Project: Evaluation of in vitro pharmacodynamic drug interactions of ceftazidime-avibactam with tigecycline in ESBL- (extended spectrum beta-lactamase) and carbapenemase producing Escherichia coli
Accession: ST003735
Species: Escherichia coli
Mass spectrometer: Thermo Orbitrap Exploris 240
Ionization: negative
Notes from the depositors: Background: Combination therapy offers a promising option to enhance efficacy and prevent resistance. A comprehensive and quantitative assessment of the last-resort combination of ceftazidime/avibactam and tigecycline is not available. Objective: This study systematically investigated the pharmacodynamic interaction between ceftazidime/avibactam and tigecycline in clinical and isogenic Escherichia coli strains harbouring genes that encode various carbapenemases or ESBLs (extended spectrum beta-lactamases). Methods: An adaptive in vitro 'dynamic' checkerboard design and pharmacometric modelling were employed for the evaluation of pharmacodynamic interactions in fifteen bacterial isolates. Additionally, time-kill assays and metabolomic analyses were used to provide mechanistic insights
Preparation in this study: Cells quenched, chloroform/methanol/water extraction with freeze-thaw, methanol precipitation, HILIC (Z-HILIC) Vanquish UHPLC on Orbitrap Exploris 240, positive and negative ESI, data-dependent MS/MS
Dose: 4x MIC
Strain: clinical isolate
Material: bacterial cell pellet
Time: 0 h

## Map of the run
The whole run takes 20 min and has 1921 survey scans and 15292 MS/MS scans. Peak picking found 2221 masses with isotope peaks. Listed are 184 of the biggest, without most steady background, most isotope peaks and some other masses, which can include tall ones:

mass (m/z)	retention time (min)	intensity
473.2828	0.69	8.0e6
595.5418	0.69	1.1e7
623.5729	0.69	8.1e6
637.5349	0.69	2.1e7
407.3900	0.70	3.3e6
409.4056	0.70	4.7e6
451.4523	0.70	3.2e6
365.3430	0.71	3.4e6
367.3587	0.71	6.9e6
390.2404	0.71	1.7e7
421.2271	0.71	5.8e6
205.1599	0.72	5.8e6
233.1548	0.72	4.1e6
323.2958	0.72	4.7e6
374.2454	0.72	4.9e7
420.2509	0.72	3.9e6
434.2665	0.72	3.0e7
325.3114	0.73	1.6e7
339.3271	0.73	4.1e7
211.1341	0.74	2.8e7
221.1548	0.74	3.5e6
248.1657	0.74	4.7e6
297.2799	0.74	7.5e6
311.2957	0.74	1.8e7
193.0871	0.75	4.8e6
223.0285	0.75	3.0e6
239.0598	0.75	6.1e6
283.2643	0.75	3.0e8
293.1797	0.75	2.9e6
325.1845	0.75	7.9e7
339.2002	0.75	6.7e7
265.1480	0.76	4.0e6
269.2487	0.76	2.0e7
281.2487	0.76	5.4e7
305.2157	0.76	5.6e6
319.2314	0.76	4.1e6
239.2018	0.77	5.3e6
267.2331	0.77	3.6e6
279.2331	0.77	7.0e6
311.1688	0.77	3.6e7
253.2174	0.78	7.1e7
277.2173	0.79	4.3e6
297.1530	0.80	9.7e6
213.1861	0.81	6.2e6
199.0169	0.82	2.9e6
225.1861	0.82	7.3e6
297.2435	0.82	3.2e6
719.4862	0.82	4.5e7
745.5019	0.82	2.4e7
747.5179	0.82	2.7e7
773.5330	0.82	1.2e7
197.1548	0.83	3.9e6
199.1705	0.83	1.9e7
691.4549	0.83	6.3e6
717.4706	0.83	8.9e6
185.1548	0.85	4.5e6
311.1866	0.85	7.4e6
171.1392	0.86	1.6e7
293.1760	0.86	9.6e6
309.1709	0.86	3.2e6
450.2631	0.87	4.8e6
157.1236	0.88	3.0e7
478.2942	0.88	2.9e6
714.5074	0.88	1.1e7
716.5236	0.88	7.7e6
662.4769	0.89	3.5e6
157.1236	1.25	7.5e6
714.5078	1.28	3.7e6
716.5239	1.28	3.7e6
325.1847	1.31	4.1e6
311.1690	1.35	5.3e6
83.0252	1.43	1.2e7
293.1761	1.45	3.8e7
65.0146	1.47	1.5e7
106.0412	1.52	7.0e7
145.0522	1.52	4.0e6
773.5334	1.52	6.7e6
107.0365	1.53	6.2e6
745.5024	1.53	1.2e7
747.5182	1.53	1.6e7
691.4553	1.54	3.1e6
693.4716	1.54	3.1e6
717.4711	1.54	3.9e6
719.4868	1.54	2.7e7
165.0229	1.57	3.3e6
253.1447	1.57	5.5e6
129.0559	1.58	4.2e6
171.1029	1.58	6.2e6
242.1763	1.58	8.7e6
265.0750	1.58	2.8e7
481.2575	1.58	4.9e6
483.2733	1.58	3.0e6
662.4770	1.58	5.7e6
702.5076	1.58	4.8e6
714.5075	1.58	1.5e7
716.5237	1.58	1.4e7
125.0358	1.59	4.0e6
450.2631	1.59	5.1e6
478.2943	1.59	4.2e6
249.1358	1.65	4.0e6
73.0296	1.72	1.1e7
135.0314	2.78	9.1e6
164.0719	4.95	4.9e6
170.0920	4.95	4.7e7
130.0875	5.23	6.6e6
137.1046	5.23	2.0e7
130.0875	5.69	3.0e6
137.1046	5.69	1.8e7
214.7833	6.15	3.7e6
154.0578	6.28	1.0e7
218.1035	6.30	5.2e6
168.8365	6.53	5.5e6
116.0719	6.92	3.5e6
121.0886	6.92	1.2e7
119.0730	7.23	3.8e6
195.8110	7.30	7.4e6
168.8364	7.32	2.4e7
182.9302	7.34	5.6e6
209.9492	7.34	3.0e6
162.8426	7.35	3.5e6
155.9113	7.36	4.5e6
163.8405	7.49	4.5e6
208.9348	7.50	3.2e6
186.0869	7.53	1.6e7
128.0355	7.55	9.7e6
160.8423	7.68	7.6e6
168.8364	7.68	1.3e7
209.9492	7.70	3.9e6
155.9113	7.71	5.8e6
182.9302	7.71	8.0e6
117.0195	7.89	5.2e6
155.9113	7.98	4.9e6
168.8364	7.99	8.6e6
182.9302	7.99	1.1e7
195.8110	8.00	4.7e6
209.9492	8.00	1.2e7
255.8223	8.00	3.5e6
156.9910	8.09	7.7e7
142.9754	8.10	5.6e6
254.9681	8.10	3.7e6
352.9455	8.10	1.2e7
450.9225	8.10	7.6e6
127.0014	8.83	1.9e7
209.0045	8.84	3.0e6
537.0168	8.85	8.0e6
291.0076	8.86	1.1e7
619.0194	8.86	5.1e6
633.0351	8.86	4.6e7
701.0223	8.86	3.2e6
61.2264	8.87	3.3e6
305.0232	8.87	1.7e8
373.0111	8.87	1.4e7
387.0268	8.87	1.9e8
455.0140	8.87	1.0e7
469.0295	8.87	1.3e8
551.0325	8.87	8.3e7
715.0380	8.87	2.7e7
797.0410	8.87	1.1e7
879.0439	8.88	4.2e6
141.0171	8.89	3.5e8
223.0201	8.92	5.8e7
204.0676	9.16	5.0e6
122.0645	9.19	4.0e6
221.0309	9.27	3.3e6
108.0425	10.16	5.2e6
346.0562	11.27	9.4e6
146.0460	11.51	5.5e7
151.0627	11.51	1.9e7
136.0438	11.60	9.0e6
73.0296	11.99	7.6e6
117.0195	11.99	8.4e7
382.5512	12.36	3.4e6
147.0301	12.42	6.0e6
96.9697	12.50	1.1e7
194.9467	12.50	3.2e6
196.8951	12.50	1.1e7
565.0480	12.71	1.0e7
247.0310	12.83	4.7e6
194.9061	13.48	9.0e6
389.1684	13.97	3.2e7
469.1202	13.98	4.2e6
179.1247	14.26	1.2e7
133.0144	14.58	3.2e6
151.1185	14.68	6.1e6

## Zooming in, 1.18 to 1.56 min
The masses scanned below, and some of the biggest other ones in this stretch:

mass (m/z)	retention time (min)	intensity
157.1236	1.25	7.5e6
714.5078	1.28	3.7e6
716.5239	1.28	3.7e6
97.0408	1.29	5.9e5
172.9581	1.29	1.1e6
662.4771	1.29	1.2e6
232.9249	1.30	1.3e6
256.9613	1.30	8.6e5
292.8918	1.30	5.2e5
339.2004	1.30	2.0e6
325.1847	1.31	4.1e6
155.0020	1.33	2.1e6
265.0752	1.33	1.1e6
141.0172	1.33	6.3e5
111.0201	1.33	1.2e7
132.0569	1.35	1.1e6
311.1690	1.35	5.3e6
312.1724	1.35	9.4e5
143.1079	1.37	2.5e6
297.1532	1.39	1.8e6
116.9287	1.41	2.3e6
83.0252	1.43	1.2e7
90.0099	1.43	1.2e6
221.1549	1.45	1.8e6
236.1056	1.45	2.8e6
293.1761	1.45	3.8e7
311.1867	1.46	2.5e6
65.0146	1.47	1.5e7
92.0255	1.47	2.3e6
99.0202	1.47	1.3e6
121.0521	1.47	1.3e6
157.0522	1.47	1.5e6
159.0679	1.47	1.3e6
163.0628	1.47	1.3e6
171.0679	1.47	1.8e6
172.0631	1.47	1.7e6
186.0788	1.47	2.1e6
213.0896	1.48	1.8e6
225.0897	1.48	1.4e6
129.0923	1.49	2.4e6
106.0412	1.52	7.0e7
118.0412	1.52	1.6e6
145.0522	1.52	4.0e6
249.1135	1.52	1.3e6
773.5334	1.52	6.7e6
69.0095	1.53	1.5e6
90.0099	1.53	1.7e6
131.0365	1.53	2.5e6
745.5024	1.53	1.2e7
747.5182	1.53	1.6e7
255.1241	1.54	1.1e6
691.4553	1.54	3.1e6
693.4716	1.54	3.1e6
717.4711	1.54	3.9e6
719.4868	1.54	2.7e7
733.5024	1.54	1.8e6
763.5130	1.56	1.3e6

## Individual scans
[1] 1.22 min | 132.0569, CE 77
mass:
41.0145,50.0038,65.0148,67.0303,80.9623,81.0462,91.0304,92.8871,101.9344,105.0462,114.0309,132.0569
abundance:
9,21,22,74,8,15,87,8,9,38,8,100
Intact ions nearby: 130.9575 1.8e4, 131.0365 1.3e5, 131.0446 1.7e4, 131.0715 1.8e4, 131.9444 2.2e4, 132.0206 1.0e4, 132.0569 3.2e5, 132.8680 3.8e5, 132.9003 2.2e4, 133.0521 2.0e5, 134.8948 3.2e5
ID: Ion formula C7H6N3-; adduct and structure open.
Fragment ions:
  50.0038 C3N- loss of C4H6N2
  65.0148 C3HN2- loss of C4H5N
  67.0303 C3H3N2- loss of C4H3N
  91.0304 C5H3N2- loss of C2H3N
  105.0462 C6H5N2- loss of HCN
  132.0569 C7H6N3- precursor

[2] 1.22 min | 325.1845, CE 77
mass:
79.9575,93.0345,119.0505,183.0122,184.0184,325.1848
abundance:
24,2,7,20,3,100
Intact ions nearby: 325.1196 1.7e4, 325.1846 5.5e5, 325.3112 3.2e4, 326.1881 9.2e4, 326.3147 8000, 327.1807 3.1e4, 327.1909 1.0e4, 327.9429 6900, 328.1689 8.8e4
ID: Likely formula C18H30O3S ([M-H]-, ion C18H29O3S-).
Fragment ions:
  93.0345 C6H5O-
  119.0505 C8H7O-
  183.0122 C8H7O3S-
  325.1848 C18H29O3S- precursor
Ranked candidates for C18H30O3S [M-H]-:
  4-dodecan-3-ylbenzenesulfonic acid, CCCCCCCCCC(CC)c1ccc(S(=O)(=O)O)cc1: 0.14
  2-dodecan-3-ylbenzenesulfonic acid, CCCCCCCCCC(CC)c1ccccc1S(=O)(=O)O: 0.05
  4-dodecan-2-ylbenzenesulfonic acid, CCCCCCCCCCC(C)c1ccc(S(=O)(=O)O)cc1: 0.05
  not listed: 0.76

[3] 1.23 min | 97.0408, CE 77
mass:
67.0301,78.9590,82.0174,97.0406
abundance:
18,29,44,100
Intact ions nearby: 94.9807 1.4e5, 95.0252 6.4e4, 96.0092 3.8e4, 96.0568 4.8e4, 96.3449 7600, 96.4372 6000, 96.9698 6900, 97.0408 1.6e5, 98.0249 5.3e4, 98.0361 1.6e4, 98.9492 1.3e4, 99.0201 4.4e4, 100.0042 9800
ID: Likely formula C4H6N2O ([M-H]-, ion C4H5N2O-).
Fragment ions:
  67.0301 C3H3N2- loss of CH2O
  82.0174 C3H2N2O-•
  97.0406 C4H5N2O- precursor

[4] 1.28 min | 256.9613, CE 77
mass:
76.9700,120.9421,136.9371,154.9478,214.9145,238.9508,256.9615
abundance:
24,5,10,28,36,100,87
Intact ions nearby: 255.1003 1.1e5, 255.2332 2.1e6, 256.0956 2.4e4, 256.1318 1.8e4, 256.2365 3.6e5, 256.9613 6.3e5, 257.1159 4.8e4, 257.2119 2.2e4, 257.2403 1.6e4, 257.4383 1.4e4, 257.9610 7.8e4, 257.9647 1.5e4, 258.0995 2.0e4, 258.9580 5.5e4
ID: Likely inorganic or metal-containing ion.

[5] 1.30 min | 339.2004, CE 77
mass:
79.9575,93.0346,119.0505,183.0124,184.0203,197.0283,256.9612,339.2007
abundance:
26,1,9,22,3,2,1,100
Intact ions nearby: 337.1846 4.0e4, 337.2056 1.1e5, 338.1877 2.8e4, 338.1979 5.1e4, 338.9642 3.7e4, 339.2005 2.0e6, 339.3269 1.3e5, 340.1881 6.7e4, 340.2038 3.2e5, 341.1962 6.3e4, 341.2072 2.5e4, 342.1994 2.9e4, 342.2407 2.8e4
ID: Probably not a sample metabolite as such: calcium adduct ion, CaC13H35N2O3S-.

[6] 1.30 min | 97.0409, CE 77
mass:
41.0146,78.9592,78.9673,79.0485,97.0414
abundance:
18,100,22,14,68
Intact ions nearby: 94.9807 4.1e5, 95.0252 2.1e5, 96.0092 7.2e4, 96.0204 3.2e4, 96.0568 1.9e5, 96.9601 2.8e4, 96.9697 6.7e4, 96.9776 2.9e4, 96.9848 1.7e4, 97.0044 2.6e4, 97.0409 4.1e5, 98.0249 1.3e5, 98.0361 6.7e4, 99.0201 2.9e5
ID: Ion formula C4H5N2O-; adduct and structure open. This scan alone may not settle the call.

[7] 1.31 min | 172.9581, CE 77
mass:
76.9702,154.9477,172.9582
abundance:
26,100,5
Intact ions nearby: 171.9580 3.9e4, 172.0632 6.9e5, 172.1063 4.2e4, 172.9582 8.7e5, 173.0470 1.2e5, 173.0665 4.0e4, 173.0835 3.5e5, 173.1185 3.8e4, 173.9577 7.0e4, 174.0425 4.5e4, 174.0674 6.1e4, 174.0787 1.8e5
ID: Ion formula probably C2H5O5S2-. This scan alone may not settle the call.
Fragment ions:
  76.9702 CHO2S- loss of CH4O3S
  154.9477 C2H3O4S2- loss of H2O
  172.9582 C2H5O5S2- precursor

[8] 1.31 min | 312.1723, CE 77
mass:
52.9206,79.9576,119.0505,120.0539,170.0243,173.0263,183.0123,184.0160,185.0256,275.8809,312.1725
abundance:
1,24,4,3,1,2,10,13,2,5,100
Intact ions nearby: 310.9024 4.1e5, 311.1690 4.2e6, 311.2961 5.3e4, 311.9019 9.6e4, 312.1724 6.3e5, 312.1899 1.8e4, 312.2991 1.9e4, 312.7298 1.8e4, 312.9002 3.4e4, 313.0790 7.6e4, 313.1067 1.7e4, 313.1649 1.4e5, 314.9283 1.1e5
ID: Likely formula C17H28O3S ([M-H]-, ion C17H27O3S-). Class: Benzene and substituted derivatives. The selected precursor is its M+1 isotope peak.

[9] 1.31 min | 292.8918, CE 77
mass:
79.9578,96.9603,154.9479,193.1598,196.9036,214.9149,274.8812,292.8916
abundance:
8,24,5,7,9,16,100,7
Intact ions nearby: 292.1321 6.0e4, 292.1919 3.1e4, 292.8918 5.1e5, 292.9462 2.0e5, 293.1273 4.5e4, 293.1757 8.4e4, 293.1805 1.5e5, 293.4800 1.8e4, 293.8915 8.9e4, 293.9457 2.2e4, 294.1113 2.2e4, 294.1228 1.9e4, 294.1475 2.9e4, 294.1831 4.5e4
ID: Likely inorganic or metal-containing ion.

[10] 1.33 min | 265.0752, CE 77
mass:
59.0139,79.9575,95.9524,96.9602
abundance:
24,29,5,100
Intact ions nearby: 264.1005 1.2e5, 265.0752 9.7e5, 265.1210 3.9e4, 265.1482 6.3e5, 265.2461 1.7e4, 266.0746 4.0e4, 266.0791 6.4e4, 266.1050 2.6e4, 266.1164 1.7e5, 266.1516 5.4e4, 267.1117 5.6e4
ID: Ion formula probably C10H17O6S-.
Fragment ions:
  59.0139 C2H3O2-
  96.9602 HO4S-

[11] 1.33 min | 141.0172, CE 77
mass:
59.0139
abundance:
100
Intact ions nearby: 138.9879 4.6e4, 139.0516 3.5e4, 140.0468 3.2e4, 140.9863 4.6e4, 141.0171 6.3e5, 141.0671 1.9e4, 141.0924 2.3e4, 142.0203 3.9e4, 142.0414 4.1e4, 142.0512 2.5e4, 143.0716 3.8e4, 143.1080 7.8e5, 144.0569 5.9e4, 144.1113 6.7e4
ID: Ion formula probably C4H6NaO4-. This ion alone may not settle the call.
Fragment ions:
  59.0139 C2H3O2- loss of C2H3NaO2

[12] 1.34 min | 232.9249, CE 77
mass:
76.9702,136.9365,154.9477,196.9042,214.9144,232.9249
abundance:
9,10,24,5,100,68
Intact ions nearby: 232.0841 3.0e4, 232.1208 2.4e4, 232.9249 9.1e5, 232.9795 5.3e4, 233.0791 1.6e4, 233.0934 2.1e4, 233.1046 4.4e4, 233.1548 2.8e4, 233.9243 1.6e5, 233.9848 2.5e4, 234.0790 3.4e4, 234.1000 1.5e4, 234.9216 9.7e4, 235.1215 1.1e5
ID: Likely inorganic or metal-containing ion.

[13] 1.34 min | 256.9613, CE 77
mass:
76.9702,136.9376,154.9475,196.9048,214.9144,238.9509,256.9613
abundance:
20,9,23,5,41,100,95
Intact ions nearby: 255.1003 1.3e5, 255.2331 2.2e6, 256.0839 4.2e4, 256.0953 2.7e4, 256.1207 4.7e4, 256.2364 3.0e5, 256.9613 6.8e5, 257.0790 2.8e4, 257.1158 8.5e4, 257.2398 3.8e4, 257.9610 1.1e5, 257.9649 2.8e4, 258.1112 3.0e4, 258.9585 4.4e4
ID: Likely inorganic or metal-containing ion.

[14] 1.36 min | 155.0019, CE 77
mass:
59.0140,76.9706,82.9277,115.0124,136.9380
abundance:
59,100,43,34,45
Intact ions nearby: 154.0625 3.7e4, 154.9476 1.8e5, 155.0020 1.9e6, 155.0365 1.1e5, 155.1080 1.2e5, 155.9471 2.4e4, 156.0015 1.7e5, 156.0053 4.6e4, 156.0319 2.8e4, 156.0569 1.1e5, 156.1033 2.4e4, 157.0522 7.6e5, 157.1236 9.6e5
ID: Ion formula probably C3H7O5S-.
Fragment ions:
  59.0140 C2H3O2- loss of CH4O3S
  76.9706 CHO2S- loss of C2H6O3

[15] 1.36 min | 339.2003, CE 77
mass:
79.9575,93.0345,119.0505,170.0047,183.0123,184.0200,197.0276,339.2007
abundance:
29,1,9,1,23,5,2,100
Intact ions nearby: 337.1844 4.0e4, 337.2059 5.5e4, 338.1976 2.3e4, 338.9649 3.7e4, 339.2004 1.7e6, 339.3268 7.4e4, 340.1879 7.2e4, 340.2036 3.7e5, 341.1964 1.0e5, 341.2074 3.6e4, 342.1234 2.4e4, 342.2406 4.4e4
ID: Probably not a sample metabolite as such: calcium adduct ion, CaC13H35N2O3S-.

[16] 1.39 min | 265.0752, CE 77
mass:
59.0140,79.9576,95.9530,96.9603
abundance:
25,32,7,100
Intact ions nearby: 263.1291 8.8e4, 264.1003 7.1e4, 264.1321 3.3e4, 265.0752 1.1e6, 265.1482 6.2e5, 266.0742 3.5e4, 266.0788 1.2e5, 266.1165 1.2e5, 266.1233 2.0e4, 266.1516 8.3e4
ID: Ion formula probably C10H17O6S-.
Fragment ions:
  59.0140 C2H3O2-
  96.9603 HO4S-

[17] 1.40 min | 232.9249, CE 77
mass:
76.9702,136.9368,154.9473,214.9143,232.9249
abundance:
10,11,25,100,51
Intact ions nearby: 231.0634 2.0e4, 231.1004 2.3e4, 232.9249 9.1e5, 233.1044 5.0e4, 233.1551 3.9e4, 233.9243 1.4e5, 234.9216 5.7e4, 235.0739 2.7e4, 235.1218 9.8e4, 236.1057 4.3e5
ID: Likely inorganic or metal-containing ion.

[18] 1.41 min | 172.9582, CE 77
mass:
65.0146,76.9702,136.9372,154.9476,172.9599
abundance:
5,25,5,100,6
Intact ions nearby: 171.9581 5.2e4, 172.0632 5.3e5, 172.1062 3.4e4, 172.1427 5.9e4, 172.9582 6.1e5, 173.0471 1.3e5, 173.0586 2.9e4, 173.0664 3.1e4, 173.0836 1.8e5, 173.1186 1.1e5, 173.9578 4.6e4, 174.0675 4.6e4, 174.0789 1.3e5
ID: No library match. Formula candidates: C5H2ClN2OS-, score 0.67. Top candidate: [M-H]- of C5H3ClN2OS. Mass differences fit H2O to 154.9476.

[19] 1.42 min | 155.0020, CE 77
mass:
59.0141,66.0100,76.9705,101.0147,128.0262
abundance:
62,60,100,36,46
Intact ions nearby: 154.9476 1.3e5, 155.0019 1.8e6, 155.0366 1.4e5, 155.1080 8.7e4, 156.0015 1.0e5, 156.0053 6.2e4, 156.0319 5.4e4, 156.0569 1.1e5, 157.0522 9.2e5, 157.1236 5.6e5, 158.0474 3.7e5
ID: Ion formula probably C3H7O5S-. This scan alone may not settle the call.
Fragment ions:
  59.0141 C2H3O2- loss of CH4O3S
  76.9705 CHO2S- loss of C2H6O3
Ranked candidates for C3H8O5S [M-H]-:
  methyl 2,2-dihydroxyethanesulfonate, COS(=O)(=O)CC(O)O: 0.05
  1,2,3-trihydroxypropane-1-sulfinic acid, O=S(O)C(O)C(O)CO: 0.03
  1,3-dihydroxypropan-2-yl hydrogen sulfite, O=S(O)OC(CO)CO: 0.03
  not listed: 0.89

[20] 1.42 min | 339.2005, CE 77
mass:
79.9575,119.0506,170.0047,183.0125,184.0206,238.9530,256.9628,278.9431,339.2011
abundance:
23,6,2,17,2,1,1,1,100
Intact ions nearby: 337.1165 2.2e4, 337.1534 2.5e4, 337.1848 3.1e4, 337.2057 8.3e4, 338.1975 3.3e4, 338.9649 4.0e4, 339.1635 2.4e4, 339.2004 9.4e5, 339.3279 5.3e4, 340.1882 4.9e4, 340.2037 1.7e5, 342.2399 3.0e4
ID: Probably not a sample metabolite as such: calcium adduct ion, CaC13H35N2O3S-.

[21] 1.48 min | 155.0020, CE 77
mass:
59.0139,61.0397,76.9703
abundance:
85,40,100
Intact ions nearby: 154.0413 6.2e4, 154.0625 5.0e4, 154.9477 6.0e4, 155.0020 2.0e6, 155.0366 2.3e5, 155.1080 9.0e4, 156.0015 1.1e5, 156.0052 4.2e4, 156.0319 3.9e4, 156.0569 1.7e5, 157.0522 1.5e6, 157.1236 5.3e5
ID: Ion formula probably C3H7O5S-.
Fragment ions:
  59.0139 C2H3O2- loss of CH4O3S
  76.9703 CHO2S- loss of C2H6O3

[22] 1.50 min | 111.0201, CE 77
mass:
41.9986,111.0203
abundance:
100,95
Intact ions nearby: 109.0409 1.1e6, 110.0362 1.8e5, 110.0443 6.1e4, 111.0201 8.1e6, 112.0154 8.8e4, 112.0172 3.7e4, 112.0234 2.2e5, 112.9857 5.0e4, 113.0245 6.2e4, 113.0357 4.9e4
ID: Ion formula C4H3N2O2-; adduct and structure open. This scan alone may not settle the call.
Fragment ions:
  41.9986 CNO- loss of C3H3NO
  111.0203 C4H3N2O2- precursor

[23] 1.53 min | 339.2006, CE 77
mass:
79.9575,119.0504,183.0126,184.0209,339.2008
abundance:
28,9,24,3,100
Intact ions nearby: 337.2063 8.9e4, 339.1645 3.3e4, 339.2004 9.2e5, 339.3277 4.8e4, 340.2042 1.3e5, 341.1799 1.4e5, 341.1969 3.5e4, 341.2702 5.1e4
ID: Probably not a sample metabolite as such: calcium adduct ion, CaC13H35N2O3S-.

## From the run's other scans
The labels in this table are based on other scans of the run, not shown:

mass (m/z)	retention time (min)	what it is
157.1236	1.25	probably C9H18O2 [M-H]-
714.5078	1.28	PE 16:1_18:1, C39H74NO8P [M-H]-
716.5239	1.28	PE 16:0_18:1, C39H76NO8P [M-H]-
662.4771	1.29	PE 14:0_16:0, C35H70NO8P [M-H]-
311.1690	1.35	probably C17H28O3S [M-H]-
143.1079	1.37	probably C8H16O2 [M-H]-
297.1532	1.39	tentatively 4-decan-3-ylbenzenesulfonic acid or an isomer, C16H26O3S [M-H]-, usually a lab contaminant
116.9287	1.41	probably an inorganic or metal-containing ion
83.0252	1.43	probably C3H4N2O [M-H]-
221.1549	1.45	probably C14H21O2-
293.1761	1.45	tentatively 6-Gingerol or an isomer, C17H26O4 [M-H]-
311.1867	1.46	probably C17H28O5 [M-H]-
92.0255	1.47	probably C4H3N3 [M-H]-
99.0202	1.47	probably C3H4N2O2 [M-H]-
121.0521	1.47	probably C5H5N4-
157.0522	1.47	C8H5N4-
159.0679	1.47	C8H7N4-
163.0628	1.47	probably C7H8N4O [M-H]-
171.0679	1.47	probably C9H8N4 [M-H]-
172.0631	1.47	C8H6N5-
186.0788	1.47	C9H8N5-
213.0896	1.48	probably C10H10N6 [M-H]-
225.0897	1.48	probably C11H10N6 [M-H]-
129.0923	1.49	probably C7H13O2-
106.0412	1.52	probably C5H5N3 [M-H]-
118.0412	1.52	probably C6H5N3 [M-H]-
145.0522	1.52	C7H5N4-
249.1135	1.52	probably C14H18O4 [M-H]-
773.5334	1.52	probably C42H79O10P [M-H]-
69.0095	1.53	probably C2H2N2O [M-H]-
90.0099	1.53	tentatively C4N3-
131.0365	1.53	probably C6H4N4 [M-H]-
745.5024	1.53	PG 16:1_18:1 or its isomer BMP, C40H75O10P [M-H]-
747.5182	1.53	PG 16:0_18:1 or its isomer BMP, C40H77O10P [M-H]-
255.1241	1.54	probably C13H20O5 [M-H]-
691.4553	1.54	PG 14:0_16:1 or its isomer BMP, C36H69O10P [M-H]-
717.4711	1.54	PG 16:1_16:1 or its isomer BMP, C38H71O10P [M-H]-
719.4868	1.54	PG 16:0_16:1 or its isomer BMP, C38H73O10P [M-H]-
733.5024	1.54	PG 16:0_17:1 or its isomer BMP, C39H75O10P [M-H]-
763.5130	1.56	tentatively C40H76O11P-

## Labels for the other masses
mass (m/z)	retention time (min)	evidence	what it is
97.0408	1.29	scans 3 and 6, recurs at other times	probably C4H6N2O [M-H]- (perhaps background, or a peak's tail)
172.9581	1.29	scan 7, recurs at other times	tentatively C2H5O5S2- (perhaps background, or a peak's tail)
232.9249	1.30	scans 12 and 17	probably an inorganic or metal-containing ion
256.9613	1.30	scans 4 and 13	probably an inorganic or metal-containing ion
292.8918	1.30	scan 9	probably an inorganic or metal-containing ion
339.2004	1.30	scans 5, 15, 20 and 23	probably a calcium adduct ion
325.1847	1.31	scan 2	probably C18H30O3S [M-H]-
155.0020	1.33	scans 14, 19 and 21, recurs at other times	tentatively C3H7O5S- (perhaps background, or a peak's tail)
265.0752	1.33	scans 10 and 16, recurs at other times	tentatively C10H17O6S- (perhaps background, or a peak's tail)
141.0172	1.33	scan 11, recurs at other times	tentatively C4H6NaO4- (perhaps background, or a peak's tail)
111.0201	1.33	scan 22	probably C4H3N2O2-
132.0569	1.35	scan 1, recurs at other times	C7H6N3- (perhaps background, or a peak's tail)
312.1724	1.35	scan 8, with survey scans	probably an isotope peak of 311.1690
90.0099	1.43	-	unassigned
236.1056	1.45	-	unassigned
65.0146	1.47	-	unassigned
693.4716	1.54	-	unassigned